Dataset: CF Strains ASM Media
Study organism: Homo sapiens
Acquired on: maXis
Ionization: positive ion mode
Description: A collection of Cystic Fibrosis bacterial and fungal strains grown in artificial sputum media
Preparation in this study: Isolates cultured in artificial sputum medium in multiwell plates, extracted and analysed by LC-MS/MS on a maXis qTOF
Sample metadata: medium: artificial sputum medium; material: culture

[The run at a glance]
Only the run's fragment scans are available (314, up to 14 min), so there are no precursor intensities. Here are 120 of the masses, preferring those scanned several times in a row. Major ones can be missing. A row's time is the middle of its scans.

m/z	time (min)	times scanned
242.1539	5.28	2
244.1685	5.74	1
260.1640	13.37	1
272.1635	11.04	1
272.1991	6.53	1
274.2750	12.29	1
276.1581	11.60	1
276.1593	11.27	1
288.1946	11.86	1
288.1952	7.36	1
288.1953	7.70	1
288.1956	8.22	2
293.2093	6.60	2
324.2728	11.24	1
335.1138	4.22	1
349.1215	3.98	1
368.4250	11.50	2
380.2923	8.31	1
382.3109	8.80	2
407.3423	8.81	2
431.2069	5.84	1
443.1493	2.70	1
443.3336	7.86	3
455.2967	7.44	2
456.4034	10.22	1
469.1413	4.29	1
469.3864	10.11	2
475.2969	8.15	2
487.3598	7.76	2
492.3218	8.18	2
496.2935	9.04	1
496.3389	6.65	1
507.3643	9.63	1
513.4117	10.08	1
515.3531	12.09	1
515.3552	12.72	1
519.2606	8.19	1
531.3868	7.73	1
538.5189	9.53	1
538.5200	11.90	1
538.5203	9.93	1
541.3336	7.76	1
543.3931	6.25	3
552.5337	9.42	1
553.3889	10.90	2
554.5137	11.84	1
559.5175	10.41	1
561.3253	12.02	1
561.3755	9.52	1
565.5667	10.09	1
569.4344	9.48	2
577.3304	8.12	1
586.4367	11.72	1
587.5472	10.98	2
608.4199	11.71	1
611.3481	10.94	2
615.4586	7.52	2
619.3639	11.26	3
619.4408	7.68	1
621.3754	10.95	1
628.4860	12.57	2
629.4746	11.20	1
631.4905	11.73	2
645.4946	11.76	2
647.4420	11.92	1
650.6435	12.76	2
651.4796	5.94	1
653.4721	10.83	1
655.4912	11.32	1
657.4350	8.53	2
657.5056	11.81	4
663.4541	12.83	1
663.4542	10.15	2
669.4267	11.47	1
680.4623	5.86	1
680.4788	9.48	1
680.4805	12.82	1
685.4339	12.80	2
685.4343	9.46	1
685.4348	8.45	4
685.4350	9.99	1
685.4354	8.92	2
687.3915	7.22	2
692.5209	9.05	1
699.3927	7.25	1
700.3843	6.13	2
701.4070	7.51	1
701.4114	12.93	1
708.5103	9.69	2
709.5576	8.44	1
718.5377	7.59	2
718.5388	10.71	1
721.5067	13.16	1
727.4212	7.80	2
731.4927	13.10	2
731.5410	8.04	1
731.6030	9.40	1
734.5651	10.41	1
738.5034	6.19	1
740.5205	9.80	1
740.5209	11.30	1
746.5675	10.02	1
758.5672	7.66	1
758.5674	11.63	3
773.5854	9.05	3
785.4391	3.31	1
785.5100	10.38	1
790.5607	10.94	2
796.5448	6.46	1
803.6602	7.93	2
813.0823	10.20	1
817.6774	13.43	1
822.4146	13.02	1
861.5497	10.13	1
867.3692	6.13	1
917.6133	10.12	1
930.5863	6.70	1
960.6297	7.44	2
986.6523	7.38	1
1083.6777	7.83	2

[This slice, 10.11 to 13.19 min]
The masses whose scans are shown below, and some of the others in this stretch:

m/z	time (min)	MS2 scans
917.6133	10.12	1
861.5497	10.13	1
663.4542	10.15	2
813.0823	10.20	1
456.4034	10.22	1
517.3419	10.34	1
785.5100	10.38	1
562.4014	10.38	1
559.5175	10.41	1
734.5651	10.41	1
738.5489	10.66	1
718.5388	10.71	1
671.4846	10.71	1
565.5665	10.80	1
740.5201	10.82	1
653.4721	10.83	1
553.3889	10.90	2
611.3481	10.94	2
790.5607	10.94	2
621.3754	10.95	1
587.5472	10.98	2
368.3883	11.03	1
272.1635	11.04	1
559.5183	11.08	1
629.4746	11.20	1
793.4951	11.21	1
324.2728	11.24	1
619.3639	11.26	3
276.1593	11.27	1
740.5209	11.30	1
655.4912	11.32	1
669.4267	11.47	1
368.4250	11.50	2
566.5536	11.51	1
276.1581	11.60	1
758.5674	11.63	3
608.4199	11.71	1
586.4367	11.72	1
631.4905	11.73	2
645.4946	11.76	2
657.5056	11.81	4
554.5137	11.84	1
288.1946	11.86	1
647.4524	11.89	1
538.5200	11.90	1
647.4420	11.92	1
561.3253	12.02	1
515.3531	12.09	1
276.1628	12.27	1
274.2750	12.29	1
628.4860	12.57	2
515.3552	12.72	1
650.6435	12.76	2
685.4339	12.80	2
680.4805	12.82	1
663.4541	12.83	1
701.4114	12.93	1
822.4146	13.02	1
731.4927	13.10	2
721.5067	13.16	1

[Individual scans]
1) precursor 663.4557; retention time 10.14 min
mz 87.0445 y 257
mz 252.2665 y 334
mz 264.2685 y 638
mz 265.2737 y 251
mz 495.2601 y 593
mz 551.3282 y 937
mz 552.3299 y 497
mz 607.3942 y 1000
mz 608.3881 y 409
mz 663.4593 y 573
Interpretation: C42H64O4P+; most likely C42H63O4P as [M+H]+. No structure assigned. Some main peaks are unassigned, so the spectrum may be mixed.

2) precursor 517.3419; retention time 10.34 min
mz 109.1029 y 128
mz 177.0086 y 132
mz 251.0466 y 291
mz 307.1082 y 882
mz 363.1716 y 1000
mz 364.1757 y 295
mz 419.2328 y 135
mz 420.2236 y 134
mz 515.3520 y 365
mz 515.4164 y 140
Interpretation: C31H50O4P+; most likely C31H49O4P as [M+H]+. No structure assigned. This scan alone may not settle the call. (p = 0.88).
Structure candidates for C31H49O4P [M+H]+, most likely first:
  CC(C)OP(=O)(Oc1ccc(C(C)(C)C)cc1C(C)(C)C)Oc1ccc(C(C)(C)C)cc1C(C)(C)C (in silico) (0.13)
  CCCOP(=O)(Oc1ccc(C(C)(C)C)cc1C(C)(C)C)Oc1ccc(C(C)(C)C)cc1C(C)(C)C (in silico) (0.06)
  other (0.81)
Annotated peaks:
  251.0466: C12H12O4P+
  307.1082: C16H20O4P+
  363.1716: C20H28O4P+
  419.2328: C24H36O4P+

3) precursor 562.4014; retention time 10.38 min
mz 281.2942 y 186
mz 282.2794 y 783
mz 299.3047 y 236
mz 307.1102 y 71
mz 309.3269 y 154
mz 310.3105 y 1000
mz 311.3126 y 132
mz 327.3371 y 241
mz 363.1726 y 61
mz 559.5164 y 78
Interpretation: Best ion formula, uncertain: C33H57NO4P+. (p = 0.52).
Structure candidates for C33H53O4P [M+NH4]+, most likely first:
  bis(2,4-ditert-butylphenyl) pentyl phosphate, CCCCCOP(=O)(Oc1ccc(C(C)(C)C)cc1C(C)(C)C)Oc1ccc(C(C)(C)C)cc1C(C)(C)C (0.12)
  other (0.88)
Annotated peaks:
  282.2794: C18H36NO+
  310.3105: C20H40NO+
  363.1726: C20H28O4P+

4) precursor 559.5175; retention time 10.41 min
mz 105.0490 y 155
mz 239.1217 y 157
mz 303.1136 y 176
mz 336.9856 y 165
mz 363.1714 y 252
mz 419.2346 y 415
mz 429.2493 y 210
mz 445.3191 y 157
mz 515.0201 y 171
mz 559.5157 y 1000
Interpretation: Best ion formula, uncertain: C34H68N2NaO2+. Another ion of the same compound would help confirm this. Some main peaks are unassigned, so the spectrum may be mixed.

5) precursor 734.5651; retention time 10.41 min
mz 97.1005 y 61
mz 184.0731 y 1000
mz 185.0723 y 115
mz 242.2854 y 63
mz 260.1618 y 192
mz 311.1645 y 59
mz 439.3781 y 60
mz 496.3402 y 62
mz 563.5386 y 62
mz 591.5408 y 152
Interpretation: A weak lead: PC 32:0, C40H80NO8P, [M+H]+. (p = 0.55).
Annotated peaks:
  97.1005: C7H13+
  184.0731: C5H15NO4P+
  242.2854: C16H36N+
  439.3781: C27H51O4+
  496.3402: C24H51NO7P+
  563.5386: C37H71O3+

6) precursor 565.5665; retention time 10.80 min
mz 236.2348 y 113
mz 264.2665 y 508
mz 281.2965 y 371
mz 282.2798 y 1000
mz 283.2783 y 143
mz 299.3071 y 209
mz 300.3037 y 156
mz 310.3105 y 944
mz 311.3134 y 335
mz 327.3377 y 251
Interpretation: Best ion formula, uncertain: C36H73N2O2+. (p = 0.81).
Structure candidates for C36H72N2O2 [M+H]+, most likely first:
  N-[2-(hexadecanoylamino)ethyl]octadecanamide, CCCCCCCCCCCCCCCCCC(=O)NCCNC(=O)CCCCCCCCCCCCCCC (0.29)
  N-[4-(hexadecanoylamino)butyl]hexadecanamide, CCCCCCCCCCCCCCCC(=O)NCCCCNC(=O)CCCCCCCCCCCCCCC (0.09)
  other (0.62)
Annotated peaks:
  264.2665: C18H34N+
  281.2965: C18H37N2+
  282.2798: C18H36NO+
  299.3071: C18H39N2O+
  310.3105: C20H40NO+
  327.3377: C20H43N2O+

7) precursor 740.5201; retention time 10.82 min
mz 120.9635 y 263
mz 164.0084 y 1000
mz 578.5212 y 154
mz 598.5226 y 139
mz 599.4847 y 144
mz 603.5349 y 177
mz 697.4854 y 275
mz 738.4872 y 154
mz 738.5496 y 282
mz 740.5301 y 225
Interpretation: A weak lead: PE 34:1, C39H76NO8P, [M+Na]+.

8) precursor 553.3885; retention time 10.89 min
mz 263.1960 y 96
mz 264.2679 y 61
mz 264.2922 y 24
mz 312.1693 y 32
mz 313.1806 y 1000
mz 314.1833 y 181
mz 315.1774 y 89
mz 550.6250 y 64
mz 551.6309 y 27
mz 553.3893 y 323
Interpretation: Best ion formula, uncertain: C30H58NaO5S+. (p = 0.71).
Structure candidates for C30H58O5S [M+Na]+, most likely first:
  Didodecyl 3,3'-sulphinylbispropionate, CCCCCCCCCCCCOC(=O)CC[S+]([O-])CCC(=O)OCCCCCCCCCCCC (0.37)
  other (0.63)
Annotated peaks:
  263.1960: C15H28NaO2+
  313.1806: C15H30NaO3S+
  553.3893: C30H58NaO5S+ (precursor)

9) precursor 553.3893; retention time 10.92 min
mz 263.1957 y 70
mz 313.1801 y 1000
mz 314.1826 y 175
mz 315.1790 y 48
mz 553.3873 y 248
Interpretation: C30H58NaO5S+; most likely C30H58O5S as [M+Na]+. No structure assigned. (p = 0.71).
Structure candidates for C30H58O5S [M+Na]+, most likely first:
  Didodecyl 3,3'-sulphinylbispropionate, CCCCCCCCCCCCOC(=O)CC[S+]([O-])CCC(=O)OCCCCCCCCCCCC (0.37)
  other (0.63)
Annotated peaks:
  313.1801: C15H30NaO3S+
  553.3873: C30H58NaO5S+ (precursor)

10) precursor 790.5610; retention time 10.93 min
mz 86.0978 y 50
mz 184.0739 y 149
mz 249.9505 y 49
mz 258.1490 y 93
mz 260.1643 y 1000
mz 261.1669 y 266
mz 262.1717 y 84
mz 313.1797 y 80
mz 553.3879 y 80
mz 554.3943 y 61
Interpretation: Best ion formula, uncertain: C42H81NO10P+. (p = 0.60).
Annotated peaks:
  86.0978: C5H12N+
  184.0739: C5H15NO4P+
  258.1490: C16H20NO2+
  260.1643: C16H22NO2+
  553.3879: C28H58O8P+

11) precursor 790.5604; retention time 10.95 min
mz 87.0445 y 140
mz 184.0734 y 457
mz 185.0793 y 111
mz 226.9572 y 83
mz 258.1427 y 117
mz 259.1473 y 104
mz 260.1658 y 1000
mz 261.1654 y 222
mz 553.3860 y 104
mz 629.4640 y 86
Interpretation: A weak lead: PC 34:2;O2, C42H80NO10P, [M+H]+. (p = 0.58).
Annotated peaks:
  87.0445: C4H7O2+
  184.0734: C5H15NO4P+
  226.9572: C4H4O9P+
  260.1658: C16H22NO2+
  261.1654: C20H21+
  553.3860: C28H58O8P+

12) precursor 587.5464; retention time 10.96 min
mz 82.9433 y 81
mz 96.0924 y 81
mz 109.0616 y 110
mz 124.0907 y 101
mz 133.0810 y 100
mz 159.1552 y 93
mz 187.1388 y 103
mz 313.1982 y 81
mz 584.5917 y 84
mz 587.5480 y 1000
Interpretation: Best ion formula, uncertain: C36H72N2NaO2+. Another ion of the same compound would help confirm this.

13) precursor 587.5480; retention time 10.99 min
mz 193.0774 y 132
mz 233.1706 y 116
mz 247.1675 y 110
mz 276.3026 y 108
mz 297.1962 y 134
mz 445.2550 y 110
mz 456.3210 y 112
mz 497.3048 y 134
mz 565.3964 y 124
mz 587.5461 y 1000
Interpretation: Best ion formula, uncertain: C36H72N2NaO2+. Another ion of the same compound would help confirm this.

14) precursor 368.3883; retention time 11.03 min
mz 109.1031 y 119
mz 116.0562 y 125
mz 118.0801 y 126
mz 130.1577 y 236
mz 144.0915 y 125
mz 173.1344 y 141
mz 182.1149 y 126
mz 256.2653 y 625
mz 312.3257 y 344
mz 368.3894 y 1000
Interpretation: Best ion formula, uncertain: C24H50NO+.

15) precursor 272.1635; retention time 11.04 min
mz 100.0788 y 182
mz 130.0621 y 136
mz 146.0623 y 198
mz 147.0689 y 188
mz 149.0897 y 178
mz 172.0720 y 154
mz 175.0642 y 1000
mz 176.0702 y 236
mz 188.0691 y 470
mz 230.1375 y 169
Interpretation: C17H22NO2+; most likely C17H21NO2 as [M+H]+. No structure assigned. Some main peaks are unassigned, so the spectrum may be mixed.

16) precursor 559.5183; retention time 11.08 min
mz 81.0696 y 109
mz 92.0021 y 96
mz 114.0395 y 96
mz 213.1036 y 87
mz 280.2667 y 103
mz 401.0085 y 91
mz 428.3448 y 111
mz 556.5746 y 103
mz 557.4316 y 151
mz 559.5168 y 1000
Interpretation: Best ion formula, uncertain: C34H68N2NaO2+. Another ion of the same compound would help confirm this.

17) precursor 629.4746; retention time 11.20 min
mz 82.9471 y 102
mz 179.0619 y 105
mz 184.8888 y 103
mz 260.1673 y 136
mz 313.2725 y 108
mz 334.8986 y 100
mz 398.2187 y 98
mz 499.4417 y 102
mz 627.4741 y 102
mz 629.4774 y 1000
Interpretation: Best ion formula, uncertain: C37H66NaO6+. This scan alone may not settle the call.

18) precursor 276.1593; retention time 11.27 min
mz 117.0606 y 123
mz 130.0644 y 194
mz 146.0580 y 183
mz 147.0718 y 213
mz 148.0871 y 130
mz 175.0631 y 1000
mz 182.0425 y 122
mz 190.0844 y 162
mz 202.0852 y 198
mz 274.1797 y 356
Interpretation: C16H22NO3+; most likely C16H21NO3 as [M+H]+. No structure assigned. (p = 0.85).
Annotated peaks:
  130.0644: C9H8N+
  202.0852: C12H12NO2+

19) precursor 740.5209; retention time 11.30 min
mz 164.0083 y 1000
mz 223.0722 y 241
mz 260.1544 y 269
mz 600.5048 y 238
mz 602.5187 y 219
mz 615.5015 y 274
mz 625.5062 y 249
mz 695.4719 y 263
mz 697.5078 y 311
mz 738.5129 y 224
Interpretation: Best ion formula, uncertain: C39H76NNaO8P+. This scan alone may not settle the call. (p = 0.72).
Annotated peaks:
  164.0083: C2H8NNaO4P+
  600.5048: C33H72NNaO4P+
  602.5187: C38H68NO4+

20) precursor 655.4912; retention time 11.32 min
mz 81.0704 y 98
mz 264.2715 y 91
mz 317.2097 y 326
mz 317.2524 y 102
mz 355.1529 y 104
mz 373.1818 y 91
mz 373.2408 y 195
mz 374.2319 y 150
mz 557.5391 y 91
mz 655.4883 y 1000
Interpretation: Best ion formula, uncertain: C39H68NaO6+. This spectrum alone may not be enough to confirm it.

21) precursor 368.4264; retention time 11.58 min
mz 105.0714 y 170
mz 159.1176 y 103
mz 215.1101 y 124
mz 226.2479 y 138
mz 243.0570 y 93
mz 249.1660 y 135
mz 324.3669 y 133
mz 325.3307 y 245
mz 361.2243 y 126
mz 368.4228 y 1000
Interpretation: Best ion formula, uncertain: C25H54N+. This scan alone may not settle the call.

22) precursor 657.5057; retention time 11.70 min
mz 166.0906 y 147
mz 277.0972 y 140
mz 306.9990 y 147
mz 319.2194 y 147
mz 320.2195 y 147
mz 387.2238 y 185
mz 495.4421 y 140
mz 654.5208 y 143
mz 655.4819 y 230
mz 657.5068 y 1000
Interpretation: Best ion formula, uncertain: C39H70NaO6+. This scan alone may not settle the call. Some main peaks are unassigned, so the spectrum may be mixed.

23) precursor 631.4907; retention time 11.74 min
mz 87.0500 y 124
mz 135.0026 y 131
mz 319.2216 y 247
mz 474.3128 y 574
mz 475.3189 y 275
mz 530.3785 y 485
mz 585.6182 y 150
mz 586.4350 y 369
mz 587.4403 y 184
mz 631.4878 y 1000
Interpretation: Losses from the precursor: C2H7N to 586.4350.

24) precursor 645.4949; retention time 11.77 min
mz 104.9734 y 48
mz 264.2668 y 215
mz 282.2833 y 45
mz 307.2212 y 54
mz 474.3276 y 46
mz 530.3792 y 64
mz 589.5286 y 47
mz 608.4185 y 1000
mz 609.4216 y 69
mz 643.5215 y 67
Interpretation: Best ion formula, uncertain: C35H70N2O6P+. This scan alone may not settle the call. Some main peaks are unassigned, so the spectrum may be mixed.

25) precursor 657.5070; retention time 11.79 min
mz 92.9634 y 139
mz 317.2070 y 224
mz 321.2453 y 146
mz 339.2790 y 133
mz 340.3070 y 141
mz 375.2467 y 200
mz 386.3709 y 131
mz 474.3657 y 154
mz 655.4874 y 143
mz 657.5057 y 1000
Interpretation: Best ion formula, uncertain: C39H70NaO6+. This scan alone may not settle the call.

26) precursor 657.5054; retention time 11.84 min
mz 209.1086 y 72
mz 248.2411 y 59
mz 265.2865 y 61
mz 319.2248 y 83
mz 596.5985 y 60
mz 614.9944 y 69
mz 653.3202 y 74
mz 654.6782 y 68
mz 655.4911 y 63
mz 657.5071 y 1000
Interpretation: Best ion formula, uncertain: C39H70NaO6+. This scan alone may not settle the call.

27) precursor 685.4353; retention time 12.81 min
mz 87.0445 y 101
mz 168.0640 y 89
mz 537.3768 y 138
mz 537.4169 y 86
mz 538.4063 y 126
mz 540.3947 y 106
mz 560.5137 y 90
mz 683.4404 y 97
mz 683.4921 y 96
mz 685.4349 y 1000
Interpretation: The ion is C42H63NaO4P+. Another ion of the same compound would help confirm this.

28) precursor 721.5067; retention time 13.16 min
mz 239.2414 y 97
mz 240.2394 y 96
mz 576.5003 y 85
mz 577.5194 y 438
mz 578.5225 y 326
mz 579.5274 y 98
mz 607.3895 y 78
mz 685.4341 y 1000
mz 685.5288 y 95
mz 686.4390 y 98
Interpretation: Best ion formula, uncertain: C38H74O10P+. This scan alone may not settle the call. Some main peaks are unassigned, so the spectrum may be mixed.

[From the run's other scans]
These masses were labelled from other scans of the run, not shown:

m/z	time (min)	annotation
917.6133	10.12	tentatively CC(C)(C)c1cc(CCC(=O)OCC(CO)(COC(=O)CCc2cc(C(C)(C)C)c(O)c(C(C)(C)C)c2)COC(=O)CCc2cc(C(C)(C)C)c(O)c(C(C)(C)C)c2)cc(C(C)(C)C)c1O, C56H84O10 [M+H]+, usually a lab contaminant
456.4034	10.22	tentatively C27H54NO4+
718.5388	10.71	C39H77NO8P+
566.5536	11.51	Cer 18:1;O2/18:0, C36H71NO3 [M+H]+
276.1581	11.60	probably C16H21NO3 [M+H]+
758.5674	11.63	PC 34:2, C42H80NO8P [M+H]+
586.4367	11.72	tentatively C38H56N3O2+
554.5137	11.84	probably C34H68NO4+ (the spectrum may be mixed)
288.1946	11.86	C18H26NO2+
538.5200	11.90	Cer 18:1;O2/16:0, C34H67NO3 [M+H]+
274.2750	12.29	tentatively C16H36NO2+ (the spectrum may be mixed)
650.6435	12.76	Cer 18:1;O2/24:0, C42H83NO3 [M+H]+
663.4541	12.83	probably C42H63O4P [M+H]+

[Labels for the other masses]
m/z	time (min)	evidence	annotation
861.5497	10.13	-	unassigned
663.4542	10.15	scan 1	probably C42H63O4P [M+H]+ (the spectrum may be mixed)
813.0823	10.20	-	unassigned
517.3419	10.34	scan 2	probably C31H49O4P [M+H]+
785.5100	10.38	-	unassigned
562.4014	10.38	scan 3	tentatively C33H57NO4P+
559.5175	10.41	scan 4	tentatively C34H68N2NaO2+ (the spectrum may be mixed)
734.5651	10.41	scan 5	tentatively PC 32:0, C40H80NO8P [M+H]+
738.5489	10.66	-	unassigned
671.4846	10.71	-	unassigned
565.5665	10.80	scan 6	tentatively C36H73N2O2+
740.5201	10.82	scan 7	tentatively PE 34:1, C39H76NO8P [M+Na]+
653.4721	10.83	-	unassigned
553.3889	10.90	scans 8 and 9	probably C30H58O5S [M+Na]+
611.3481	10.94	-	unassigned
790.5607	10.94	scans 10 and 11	tentatively PC 34:2;O2, C42H80NO10P [M+H]+
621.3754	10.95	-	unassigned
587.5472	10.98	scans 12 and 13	tentatively C36H72N2NaO2+
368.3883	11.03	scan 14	tentatively C24H50NO+
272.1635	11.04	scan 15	probably C17H21NO2 [M+H]+ (the spectrum may be mixed)
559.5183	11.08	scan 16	tentatively C34H68N2NaO2+
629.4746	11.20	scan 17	tentatively C37H66NaO6+
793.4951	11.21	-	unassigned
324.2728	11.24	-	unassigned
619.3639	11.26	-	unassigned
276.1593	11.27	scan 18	probably C16H21NO3 [M+H]+
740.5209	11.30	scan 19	tentatively C39H76NNaO8P+
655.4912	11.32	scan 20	tentatively C39H68NaO6+
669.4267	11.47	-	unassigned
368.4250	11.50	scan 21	tentatively C25H54N+
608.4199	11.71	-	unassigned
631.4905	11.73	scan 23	unassigned
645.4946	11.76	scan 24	tentatively C35H70N2O6P+ (the spectrum may be mixed)
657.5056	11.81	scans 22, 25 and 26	tentatively C39H70NaO6+ (the spectrum may be mixed)
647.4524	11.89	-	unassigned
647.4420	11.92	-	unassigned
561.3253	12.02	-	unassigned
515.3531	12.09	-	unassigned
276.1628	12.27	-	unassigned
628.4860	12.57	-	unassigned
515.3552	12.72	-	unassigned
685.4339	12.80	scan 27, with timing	probably [M+Na]+ of the molecule that gives 663.4541 (C42H63O4P)
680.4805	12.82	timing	probably [M+NH4]+ of the molecule that gives 663.4541 (C42H63O4P)
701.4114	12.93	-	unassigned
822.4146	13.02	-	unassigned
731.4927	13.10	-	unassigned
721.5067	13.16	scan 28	tentatively C38H74O10P+ (the spectrum may be mixed)

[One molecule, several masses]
- At 12.83 min, 3 masses probably come from one molecule, C42H63O4P: 663.4541 [M+H]+, 685.4339 [M+Na]+ and 680.4805 [M+NH4]+.